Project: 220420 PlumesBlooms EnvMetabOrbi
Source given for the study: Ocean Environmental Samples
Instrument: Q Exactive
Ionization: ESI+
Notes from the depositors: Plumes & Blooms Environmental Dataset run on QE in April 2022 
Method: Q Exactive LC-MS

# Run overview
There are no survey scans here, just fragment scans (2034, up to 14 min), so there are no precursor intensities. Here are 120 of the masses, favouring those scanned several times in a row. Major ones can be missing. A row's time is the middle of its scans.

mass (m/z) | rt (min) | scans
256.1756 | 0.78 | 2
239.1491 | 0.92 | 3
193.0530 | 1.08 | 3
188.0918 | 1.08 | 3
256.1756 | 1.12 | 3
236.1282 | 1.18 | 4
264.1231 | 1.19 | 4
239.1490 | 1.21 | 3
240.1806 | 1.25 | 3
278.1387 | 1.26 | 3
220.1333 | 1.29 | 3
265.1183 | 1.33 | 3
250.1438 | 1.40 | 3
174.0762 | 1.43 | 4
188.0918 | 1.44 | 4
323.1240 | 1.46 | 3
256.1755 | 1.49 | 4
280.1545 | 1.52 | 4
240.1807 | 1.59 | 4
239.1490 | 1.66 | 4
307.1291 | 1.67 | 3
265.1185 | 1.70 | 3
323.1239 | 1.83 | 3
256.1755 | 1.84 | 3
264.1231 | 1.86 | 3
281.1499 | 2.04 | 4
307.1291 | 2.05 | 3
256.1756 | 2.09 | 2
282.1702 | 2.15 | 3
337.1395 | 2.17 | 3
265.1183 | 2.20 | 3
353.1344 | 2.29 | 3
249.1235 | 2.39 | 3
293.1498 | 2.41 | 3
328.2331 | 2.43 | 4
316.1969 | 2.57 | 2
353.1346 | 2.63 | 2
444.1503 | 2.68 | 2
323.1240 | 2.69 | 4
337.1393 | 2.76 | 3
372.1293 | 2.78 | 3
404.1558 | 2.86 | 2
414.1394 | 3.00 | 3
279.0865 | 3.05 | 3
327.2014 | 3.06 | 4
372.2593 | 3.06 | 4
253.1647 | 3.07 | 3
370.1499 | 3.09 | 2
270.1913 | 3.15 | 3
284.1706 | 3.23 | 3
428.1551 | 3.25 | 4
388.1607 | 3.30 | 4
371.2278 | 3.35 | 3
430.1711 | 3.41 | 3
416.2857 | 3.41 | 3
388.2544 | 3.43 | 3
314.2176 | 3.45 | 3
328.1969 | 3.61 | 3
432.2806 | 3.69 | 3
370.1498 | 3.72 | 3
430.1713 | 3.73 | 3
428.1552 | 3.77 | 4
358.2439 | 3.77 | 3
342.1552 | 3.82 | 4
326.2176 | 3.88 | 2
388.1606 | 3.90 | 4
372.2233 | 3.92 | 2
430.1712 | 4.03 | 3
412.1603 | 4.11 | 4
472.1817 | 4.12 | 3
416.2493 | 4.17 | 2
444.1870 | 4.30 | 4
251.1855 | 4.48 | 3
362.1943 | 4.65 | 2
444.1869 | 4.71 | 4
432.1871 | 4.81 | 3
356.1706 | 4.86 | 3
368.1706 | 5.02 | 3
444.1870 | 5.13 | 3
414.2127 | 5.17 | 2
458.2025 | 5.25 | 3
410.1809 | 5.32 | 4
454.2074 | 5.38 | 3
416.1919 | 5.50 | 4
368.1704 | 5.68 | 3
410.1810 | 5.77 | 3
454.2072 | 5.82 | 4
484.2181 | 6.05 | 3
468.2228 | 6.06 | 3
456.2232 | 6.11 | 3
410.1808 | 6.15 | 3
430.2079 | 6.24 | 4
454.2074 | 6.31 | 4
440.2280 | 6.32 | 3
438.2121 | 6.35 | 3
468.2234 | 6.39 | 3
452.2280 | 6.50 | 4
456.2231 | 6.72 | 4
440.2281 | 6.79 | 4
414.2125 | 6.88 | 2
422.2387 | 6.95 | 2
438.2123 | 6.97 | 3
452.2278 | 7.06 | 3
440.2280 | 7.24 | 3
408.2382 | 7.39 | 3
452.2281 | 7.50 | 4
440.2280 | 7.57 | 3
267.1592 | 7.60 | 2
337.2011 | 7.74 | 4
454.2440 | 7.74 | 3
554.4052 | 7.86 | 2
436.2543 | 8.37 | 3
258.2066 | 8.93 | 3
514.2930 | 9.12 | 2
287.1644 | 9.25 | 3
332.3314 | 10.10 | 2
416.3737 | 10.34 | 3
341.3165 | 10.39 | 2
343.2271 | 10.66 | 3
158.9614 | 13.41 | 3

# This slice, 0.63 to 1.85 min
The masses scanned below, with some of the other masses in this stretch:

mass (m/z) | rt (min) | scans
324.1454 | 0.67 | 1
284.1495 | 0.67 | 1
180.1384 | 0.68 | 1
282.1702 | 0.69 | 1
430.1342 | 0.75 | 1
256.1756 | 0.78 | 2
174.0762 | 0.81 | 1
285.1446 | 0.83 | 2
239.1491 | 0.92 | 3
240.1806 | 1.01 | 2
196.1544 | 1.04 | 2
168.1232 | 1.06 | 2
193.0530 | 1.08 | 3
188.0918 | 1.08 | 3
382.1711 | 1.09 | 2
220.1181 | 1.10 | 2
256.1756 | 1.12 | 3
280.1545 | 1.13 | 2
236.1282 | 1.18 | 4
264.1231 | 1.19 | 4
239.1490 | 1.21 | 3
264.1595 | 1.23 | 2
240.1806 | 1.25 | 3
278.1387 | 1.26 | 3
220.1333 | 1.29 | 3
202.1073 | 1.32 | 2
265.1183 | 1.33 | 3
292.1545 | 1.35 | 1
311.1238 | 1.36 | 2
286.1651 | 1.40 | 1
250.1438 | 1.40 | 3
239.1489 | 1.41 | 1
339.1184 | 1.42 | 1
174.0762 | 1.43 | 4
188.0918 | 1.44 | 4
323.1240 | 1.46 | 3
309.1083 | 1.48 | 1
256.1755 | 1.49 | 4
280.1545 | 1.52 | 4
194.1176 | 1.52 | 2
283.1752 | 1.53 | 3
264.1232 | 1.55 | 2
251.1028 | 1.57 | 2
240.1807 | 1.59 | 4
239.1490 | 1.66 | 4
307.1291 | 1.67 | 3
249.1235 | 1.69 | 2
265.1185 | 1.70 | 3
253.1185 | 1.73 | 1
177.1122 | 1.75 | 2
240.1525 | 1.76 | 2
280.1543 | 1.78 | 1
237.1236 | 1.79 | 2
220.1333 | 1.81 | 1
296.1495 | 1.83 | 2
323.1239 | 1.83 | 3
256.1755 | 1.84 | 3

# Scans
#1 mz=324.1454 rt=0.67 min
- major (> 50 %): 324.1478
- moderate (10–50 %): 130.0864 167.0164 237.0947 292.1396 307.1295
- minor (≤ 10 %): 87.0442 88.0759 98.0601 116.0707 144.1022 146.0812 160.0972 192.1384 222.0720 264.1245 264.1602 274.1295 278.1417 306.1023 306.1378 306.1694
Losses from the precursor: C2H4O2 to 264.1245. By mass alone: 160.0972 C7H14NO3+, 146.0812 C6H12NO3+, 144.1022 C7H14NO2+, 130.0864 C6H12NO2+, 116.0707 C5H10NO2+, 98.0601 C5H8NO+, 88.0759 C4H10NO+, 87.0442 C4H7O2+.

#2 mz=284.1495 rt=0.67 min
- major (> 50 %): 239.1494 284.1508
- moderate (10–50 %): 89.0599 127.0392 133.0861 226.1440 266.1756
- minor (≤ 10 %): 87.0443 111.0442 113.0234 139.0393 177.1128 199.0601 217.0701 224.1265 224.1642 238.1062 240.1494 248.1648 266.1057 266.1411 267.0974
Tentative composition C14H22NO5+. The call may need more than this one scan. Confidence 0.73.
Peak formulas, by exact mass:
284.1508 precursor
226.1440 C12H20NO3+ (loss of C2H2O2)
199.0601 C9H11O5+ (loss of C5H11N)
177.1128 C8H17O4+
139.0393 C7H7O3+
133.0861 C6H13O3+
127.0392 C6H7O3+
113.0234 C5H5O3+
111.0442 C6H7O2+
89.0599 C4H9O2+
87.0443 C4H7O2+

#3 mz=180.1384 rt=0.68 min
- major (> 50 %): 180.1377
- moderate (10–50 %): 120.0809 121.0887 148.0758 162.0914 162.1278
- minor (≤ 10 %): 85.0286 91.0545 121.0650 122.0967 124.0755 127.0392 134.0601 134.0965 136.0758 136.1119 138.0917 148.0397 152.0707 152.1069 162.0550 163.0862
Ion formula C11H18NO+; adduct and structure open. Confidence 0.99.
Peak formulas, by exact mass:
180.1377 precursor
162.1278 C11H16N+ (loss of H2O)
152.1069 C9H14NO+ (loss of C2H4)
138.0917 C8H12NO+ (loss of C3H6)
136.1119 C9H14N+ (loss of C2H4O)
136.0758 C8H10NO+ (loss of C3H8)
134.0965 C9H12N+ (loss of C2H6O)
124.0755 C7H10NO+ (loss of C4H8)
122.0967 C8H12N+ (loss of C3H6O)
121.0887 C8H11N+•
121.0650 C8H9O+ (loss of C3H9N)
120.0809 C8H10N+ (loss of C3H8O)
91.0545 C7H7+ (loss of C4H11NO)

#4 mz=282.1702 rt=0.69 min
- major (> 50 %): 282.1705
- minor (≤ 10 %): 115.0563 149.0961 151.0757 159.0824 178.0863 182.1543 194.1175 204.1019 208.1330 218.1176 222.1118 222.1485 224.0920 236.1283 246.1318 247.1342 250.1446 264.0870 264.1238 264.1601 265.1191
Ion formula C15H24NO4+; adduct and structure open. A better scan would help confirm this. Confidence 0.96.
Peak formulas, by exact mass:
282.1705 precursor
264.1601 C15H22NO3+ (loss of H2O)
250.1446 C14H20NO3+ (loss of CH4O)
236.1283 C13H18NO3+ (loss of C2H6O)
224.0920 C11H14NO4+ (loss of C4H10)
222.1485 C13H20NO2+ (loss of C2H4O2)
218.1176 C13H16NO2+
208.1330 C12H18NO2+ (loss of C3H6O2)
204.1019 C12H14NO2+
194.1175 C11H16NO2+ (loss of C4H8O2)
182.1543 C11H20NO+
178.0863 C10H12NO2+
151.0757 C9H11O2+
149.0961 C10H13O+

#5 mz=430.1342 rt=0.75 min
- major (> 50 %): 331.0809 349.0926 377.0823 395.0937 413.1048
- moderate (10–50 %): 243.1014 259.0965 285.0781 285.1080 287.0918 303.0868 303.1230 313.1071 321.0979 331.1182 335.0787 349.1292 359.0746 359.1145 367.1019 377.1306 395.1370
Ion C18H24NO11+, likely [M+NH4]+ of C18H20O11; structure open. Confidence 0.94.
Peak formulas, by exact mass:
367.1019 C17H19O9+ (loss of CH5NO2)
349.0926 C17H17O8+
331.0809 C17H15O7+
321.0979 C16H17O7+
303.1230 C17H19O5+
303.0868 C16H15O6+
287.0918 C16H15O5+
259.0965 C15H15O4+
243.1014 C15H15O3+

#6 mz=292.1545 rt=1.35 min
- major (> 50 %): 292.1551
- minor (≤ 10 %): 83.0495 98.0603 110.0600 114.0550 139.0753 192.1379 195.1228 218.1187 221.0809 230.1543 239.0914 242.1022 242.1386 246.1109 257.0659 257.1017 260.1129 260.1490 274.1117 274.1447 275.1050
Ion C16H22NO4+, likely [M+H]+ of C16H21NO4; structure open. Confidence 0.79.
Chance of each structure for C16H21NO4 [M+H]+:
4-cyano-4-[(3,4-dimethoxyphenyl)methyl]hexanoic acid, CCC(C#N)(CCC(=O)O)Cc1ccc(OC)c(OC)c1 10%
CC1(C(=O)O)CCC(C(=O)Nc2ccccc2O)C1(C)C 5%
4-cyano-4-(3,4-dimethoxyphenyl)-5-methylhexanoic acid, COc1ccc(C(C#N)(CCC(=O)O)C(C)C)cc1OC 5%
none of these 80%
Peak formulas, by exact mass:
292.1551 precursor
274.1447 C16H20NO3+ (loss of H2O)
242.1386 C12H20NO4+ (loss of C4H2)
230.1543 C15H20NO+ (loss of CH2O3)
221.0809 C12H13O4+ (loss of C4H9N)
218.1187 C13H16NO2+ (loss of C3H6O2)
192.1379 C12H18NO+
139.0753 C8H11O2+
114.0550 C5H8NO2+
110.0600 C6H8NO+
98.0603 C5H8NO+
83.0495 C5H7O+

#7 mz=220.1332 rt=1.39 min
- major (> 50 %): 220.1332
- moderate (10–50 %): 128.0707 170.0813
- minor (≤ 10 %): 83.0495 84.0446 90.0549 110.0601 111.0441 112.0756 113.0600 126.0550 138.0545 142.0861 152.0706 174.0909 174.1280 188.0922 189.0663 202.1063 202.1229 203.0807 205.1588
Ion C13H18NO2+, likely [M+H]+ of C13H17NO2; structure open. Confidence 0.78.
Peak formulas, by exact mass:
220.1332 precursor
202.1229 C13H16NO+ (loss of H2O)
174.1280 C12H16N+ (loss of CH2O2)
174.0909 C11H12NO+ (loss of C2H6O)
152.0706 C8H10NO2+ (loss of C5H8)
142.0861 C7H12NO2+ (loss of C6H6)
138.0545 C7H8NO2+ (loss of C6H10)
128.0707 C6H10NO2+ (loss of C7H8)
126.0550 C6H8NO2+ (loss of C7H10)
113.0600 C6H9O2+
112.0756 C6H10NO+
111.0441 C6H7O2+
110.0601 C6H8NO+
90.0549 C3H8NO2+
84.0446 C4H6NO+
83.0495 C5H7O+

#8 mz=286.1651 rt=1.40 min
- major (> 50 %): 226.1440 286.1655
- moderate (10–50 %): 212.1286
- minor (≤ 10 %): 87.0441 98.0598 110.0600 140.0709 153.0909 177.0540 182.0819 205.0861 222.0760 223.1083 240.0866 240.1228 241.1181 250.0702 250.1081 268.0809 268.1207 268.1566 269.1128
Tentative composition C14H24NO5+. Confidence 0.52.
Peak formulas, by exact mass:
286.1655 precursor
240.1228 C12H18NO4+ (loss of C2H6O)
226.1440 C12H20NO3+ (loss of C2H4O2)
212.1286 C11H18NO3+ (loss of C3H6O2)
205.0861 C12H13O3+
182.0819 C9H12NO3+
153.0909 C9H13O2+
140.0709 C7H10NO2+
110.0600 C6H8NO+
98.0598 C5H8NO+
87.0441 C4H7O2+

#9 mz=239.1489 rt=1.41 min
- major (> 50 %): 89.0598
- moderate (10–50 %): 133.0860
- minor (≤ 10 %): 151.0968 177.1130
Likely pentaethylene glycol, OCCOCCOCCOCCOCCO (C10H22O6, [M+H]+). Confidence 0.90. Class: Organooxygen compounds.
Chance of each structure for C10H22O6 [M+H]+:
pentaethylene glycol, OCCOCCOCCOCCOCCO 90%
none of these 10%
Peak formulas, by exact mass:
177.1130 C8H17O4+ (loss of C2H6O2)
151.0968 C6H15O4+ (loss of C4H8O2)
133.0860 C6H13O3+
89.0598 C4H9O2+

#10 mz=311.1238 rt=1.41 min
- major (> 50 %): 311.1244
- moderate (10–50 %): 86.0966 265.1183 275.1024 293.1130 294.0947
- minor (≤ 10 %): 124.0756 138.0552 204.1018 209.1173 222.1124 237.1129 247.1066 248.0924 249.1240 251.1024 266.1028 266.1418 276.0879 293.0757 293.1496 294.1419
Ion C14H19N2O6+, likely [M+H]+ of C14H18N2O6; structure open. Confidence 0.85.
Peak formulas, by exact mass:
311.1244 precursor
293.1130 C14H17N2O5+ (loss of H2O)
276.0879 C14H14NO5+ (loss of H2O + NH3)
275.1024 C14H15N2O4+ (loss of 2 H2O)
266.1028 C13H16NO5+ (loss of CH3NO)
265.1183 C13H17N2O4+ (loss of CH2O2)
251.1024 C12H15N2O4+ (loss of C2H4O2)
249.1240 C13H17N2O3+ (loss of CH2O3)
248.0924 C13H14NO4+ (loss of CH5NO2)
237.1129 C13H17O4+ (loss of CH2N2O2)
222.1124 C12H16NO3+ (loss of C2H3NO3)
209.1173 C12H17O3+
204.1018 C12H14NO2+
138.0552 C7H8NO2+
124.0756 C7H10NO+
86.0966 C5H12N+

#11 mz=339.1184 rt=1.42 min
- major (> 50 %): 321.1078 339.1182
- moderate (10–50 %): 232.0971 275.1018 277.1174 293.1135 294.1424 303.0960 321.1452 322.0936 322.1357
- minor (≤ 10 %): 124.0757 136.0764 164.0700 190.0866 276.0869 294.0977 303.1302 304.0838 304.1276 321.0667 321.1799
Ion C15H19N2O7+, likely [M+H]+ of C15H18N2O7; structure open.

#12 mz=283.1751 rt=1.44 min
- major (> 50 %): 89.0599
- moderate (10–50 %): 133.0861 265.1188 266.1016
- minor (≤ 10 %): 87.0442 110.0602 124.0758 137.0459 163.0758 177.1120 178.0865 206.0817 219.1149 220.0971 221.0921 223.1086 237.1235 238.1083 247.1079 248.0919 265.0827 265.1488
By mass alone: 137.0459 C5H5N4O+, 133.0861 C6H13O3+, 110.0602 C6H8NO+, 89.0599 C4H9O2+. Formula candidates: C12H27O7+ 0.16. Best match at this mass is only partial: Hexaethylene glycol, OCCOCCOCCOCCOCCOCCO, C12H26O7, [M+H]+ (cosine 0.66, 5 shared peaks).

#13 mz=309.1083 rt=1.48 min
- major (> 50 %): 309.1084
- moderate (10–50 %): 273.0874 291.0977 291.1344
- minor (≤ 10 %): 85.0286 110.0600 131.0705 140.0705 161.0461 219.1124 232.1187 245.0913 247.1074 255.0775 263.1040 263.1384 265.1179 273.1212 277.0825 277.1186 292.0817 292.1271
Ion C14H17N2O6+, likely [M+H]+ of C14H16N2O6; structure open. Confidence 0.80.
Peak formulas, by exact mass:
309.1084 precursor
292.0817 C14H14NO6+ (loss of NH3)
291.0977 C14H15N2O5+ (loss of H2O)
277.0825 C13H13N2O5+ (loss of CH4O)
273.0874 C14H13N2O4+ (loss of 2 H2O)
265.1179 C13H17N2O4+ (loss of CO2)
255.0775 C14H11N2O3+ (loss of 3 H2O)
247.1074 C13H15N2O3+ (loss of CH2O3)
219.1124 C12H15N2O2+ (loss of C2H2O4)
140.0705 C7H10NO2+
131.0705 C6H11O3+
110.0600 C6H8NO+
85.0286 C4H5O2+

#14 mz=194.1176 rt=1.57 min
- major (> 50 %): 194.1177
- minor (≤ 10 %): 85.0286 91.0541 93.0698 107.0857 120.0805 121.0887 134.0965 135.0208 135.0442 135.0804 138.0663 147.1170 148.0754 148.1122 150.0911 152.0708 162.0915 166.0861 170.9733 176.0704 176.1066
Ion C11H16NO2+, likely [M+H]+ of C11H15NO2; structure open. Confidence 0.88.
Peak formulas, by exact mass:
194.1177 precursor
176.1066 C11H14NO+ (loss of H2O)
166.0861 C9H12NO2+ (loss of C2H4)
162.0915 C10H12NO+ (loss of CH4O)
152.0708 C8H10NO2+ (loss of C3H6)
150.0911 C9H12NO+ (loss of C2H4O)
148.1122 C10H14N+ (loss of CH2O2)
148.0754 C9H10NO+ (loss of C2H6O)
135.0804 C9H11O+ (loss of C2H5NO)
135.0442 C8H7O2+ (loss of C3H9N)
134.0965 C9H12N+ (loss of C2H4O2)
121.0887 C8H11N+•
120.0805 C8H10N+ (loss of C3H6O2)
107.0857 C8H11+ (loss of C3H5NO2)
93.0698 C7H9+
91.0541 C7H7+
85.0286 C4H5O2+

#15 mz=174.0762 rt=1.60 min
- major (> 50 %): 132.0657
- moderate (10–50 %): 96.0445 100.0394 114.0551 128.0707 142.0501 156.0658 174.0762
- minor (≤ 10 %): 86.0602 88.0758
Ion C7H12NO4+, likely [M+H]+ of C7H11NO4; structure open. Confidence 0.90.
Peak formulas, by exact mass:
174.0762 precursor
156.0658 C7H10NO3+ (loss of H2O)
142.0501 C6H8NO3+ (loss of CH4O)
132.0657 C5H10NO3+ (loss of C2H2O)
128.0707 C6H10NO2+ (loss of CH2O2)
114.0551 C5H8NO2+ (loss of C2H4O2)
100.0394 C4H6NO2+ (loss of C3H6O2)
96.0445 C5H6NO+ (loss of C2H6O3)
88.0758 C4H10NO+ (loss of C3H2O3)
86.0602 C4H8NO+ (loss of C3H4O3)

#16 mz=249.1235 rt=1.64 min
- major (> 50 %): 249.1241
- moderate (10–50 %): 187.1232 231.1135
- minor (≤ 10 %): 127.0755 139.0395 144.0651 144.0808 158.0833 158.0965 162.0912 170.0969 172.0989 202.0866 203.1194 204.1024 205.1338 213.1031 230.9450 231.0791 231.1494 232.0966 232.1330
Ion C13H17N2O3+, likely [M+H]+ of C13H16N2O3; structure open. Confidence 0.84.
Peak formulas, by exact mass:
249.1241 precursor
232.0966 C13H14NO3+ (loss of NH3)
231.1135 C13H15N2O2+ (loss of H2O)
213.1031 C13H13N2O+ (loss of 2 H2O)
205.1338 C12H17N2O+ (loss of CO2)
204.1024 C12H14NO2+ (loss of CH3NO)
202.0866 C12H12NO2+ (loss of CH5NO)
187.1232 C12H15N2+ (loss of CH2O3)
172.0989 C11H12N2+•
170.0969 C12H12N+ (loss of CH5NO3)
162.0912 C10H12NO+ (loss of C3H5NO2)
158.0965 C11H12N+ (loss of C2H5NO3)
144.0808 C10H10N+
144.0651 C6H10NO3+
139.0395 C7H7O3+
127.0755 C7H11O2+

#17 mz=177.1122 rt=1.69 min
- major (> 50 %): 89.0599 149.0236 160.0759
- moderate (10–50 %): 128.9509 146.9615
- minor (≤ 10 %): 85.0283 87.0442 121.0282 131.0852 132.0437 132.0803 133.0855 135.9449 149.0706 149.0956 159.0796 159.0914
Ion formula C8H17O4+; adduct and structure open.

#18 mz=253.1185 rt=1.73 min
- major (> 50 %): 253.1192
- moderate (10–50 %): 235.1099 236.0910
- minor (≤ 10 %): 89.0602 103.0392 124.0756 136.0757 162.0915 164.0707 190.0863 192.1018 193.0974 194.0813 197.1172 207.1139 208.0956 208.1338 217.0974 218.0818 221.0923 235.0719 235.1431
Ion formula C12H17N2O4+; adduct and structure open. Confidence 0.99.
Peak formulas, by exact mass:
253.1192 precursor
221.0923 C11H13N2O3+ (loss of CH4O)
218.0818 C12H12NO3+ (loss of H2O + NH3)
217.0974 C12H13N2O2+ (loss of 2 H2O)
207.1139 C11H15N2O2+ (loss of CH2O2)
197.1172 C11H17O3+ (loss of CN2O)
194.0813 C10H12NO3+ (loss of C2H5NO)
193.0974 C10H13N2O2+ (loss of C2H4O2)
192.1018 C11H14NO2+ (loss of CH3NO2)
190.0863 C11H12NO2+ (loss of CH5NO2)
164.0707 C9H10NO2+ (loss of C3H7NO2)
162.0915 C10H12NO+ (loss of C2H5NO3)
136.0757 C8H10NO+
124.0756 C7H10NO+
103.0392 C4H7O3+
89.0602 C4H9O2+

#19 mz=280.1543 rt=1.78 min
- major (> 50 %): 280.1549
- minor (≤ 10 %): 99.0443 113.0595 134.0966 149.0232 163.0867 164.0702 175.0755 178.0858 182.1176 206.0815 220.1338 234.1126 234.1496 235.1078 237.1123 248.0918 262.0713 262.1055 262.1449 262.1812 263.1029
Ion formula C15H22NO4+; adduct and structure open. Confidence 0.95.
Peak formulas, by exact mass:
280.1549 precursor
262.1449 C15H20NO3+ (loss of H2O)
237.1123 C13H17O4+ (loss of C2H5N)
234.1496 C14H20NO2+ (loss of CH2O2)
234.1126 C13H16NO3+ (loss of C2H6O)
220.1338 C13H18NO2+ (loss of C2H4O2)
206.0815 C11H12NO3+ (loss of C4H10O)
182.1176 C10H16NO2+ (loss of C5H6O2)
178.0858 C10H12NO2+
175.0755 C11H11O2+
164.0702 C9H10NO2+
149.0232 C8H5O3+
134.0966 C9H12N+
113.0595 C6H9O2+
99.0443 C5H7O2+

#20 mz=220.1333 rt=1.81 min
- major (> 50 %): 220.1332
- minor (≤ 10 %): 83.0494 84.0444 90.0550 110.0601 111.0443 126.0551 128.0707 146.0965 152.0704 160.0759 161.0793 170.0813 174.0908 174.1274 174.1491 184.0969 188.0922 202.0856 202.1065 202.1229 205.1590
Ion C13H18NO2+, likely [M+H]+ of C13H17NO2; structure open. Confidence 0.74.
Peak formulas, by exact mass:
220.1332 precursor
202.1229 C13H16NO+ (loss of H2O)
174.1274 C12H16N+ (loss of CH2O2)
174.0908 C11H12NO+ (loss of C2H6O)
160.0759 C10H10NO+ (loss of C3H8O)
152.0704 C8H10NO2+ (loss of C5H8)
146.0965 C10H12N+ (loss of C3H6O2)
128.0707 C6H10NO2+ (loss of C7H8)
126.0551 C6H8NO2+ (loss of C7H10)
111.0443 C6H7O2+
110.0601 C6H8NO+
90.0550 C3H8NO2+
84.0444 C4H6NO+
83.0494 C5H7O+

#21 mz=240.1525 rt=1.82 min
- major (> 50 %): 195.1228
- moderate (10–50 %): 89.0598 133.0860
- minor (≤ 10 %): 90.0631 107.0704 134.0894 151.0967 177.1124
Likely pentaethylene glycol, OCCOCCOCCOCCOCCO (C10H22O6, [M+H]+). Confidence 0.83. Class: Organooxygen compounds. The selected precursor is its M+1 isotope peak.

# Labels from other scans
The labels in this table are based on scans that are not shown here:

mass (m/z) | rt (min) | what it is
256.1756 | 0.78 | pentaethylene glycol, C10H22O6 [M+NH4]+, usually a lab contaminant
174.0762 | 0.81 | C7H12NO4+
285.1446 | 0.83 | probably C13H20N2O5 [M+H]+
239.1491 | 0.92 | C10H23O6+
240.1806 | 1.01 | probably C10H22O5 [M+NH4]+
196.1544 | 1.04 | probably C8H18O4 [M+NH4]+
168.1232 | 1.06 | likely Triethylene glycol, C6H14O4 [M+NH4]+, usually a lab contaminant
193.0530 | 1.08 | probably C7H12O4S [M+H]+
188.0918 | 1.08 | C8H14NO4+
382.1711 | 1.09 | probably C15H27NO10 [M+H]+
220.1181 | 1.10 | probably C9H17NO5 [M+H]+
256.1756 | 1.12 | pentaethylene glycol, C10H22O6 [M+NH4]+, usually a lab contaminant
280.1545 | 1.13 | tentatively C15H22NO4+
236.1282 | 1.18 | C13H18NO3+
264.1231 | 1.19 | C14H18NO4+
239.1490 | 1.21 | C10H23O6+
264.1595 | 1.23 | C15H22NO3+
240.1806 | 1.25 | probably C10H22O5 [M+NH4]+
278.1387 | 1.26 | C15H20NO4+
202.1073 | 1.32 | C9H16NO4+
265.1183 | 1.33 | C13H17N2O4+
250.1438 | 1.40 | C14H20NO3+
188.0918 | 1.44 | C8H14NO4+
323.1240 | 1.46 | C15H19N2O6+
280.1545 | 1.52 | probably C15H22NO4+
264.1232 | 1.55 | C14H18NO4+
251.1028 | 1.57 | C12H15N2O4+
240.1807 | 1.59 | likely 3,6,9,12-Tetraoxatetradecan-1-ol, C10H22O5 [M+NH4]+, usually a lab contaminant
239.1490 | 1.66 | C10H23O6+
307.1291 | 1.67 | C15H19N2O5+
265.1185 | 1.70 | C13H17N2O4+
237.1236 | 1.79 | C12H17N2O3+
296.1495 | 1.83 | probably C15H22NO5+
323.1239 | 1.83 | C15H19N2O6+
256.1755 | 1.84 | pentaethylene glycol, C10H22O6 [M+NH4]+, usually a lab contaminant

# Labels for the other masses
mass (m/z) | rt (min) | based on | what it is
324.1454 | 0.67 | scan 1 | no label
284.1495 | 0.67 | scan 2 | tentatively C14H22NO5+
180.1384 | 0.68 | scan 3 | C11H18NO+
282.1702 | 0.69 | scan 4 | probably C15H24NO4+
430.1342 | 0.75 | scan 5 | probably C18H20O11 [M+NH4]+
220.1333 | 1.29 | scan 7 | probably C13H17NO2 [M+H]+
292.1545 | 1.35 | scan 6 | probably C16H21NO4 [M+H]+
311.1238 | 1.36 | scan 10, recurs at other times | probably C14H18N2O6 [M+H]+ (perhaps background, or a peak's tail)
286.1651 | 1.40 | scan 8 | tentatively C14H24NO5+
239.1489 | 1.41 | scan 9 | likely pentaethylene glycol, C10H22O6 [M+H]+, usually a lab contaminant
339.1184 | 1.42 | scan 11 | probably C15H18N2O7 [M+H]+
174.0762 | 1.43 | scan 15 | probably C7H11NO4 [M+H]+
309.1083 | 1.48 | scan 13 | probably C14H16N2O6 [M+H]+
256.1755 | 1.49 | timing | probably [M+NH4]+ of the molecule that gives 239.1489 (likely pentaethylene glycol), usually a lab contaminant
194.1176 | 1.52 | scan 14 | probably C11H15NO2 [M+H]+
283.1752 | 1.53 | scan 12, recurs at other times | no label (perhaps background, or a peak's tail)
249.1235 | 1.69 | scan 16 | probably C13H16N2O3 [M+H]+
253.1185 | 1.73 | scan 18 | C12H17N2O4+
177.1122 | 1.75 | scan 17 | probably C8H17O4+
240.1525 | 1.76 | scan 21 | perhaps an isotope peak of C10H23O6+
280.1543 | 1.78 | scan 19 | C15H22NO4+
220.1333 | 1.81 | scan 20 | probably C13H17NO2 [M+H]+

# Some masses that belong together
- At 1.41 min, 2 masses probably come from one molecule, likely pentaethylene glycol (C10H22O6), usually a lab contaminant: 239.1489 [M+H]+ and 256.1755 [M+NH4]+.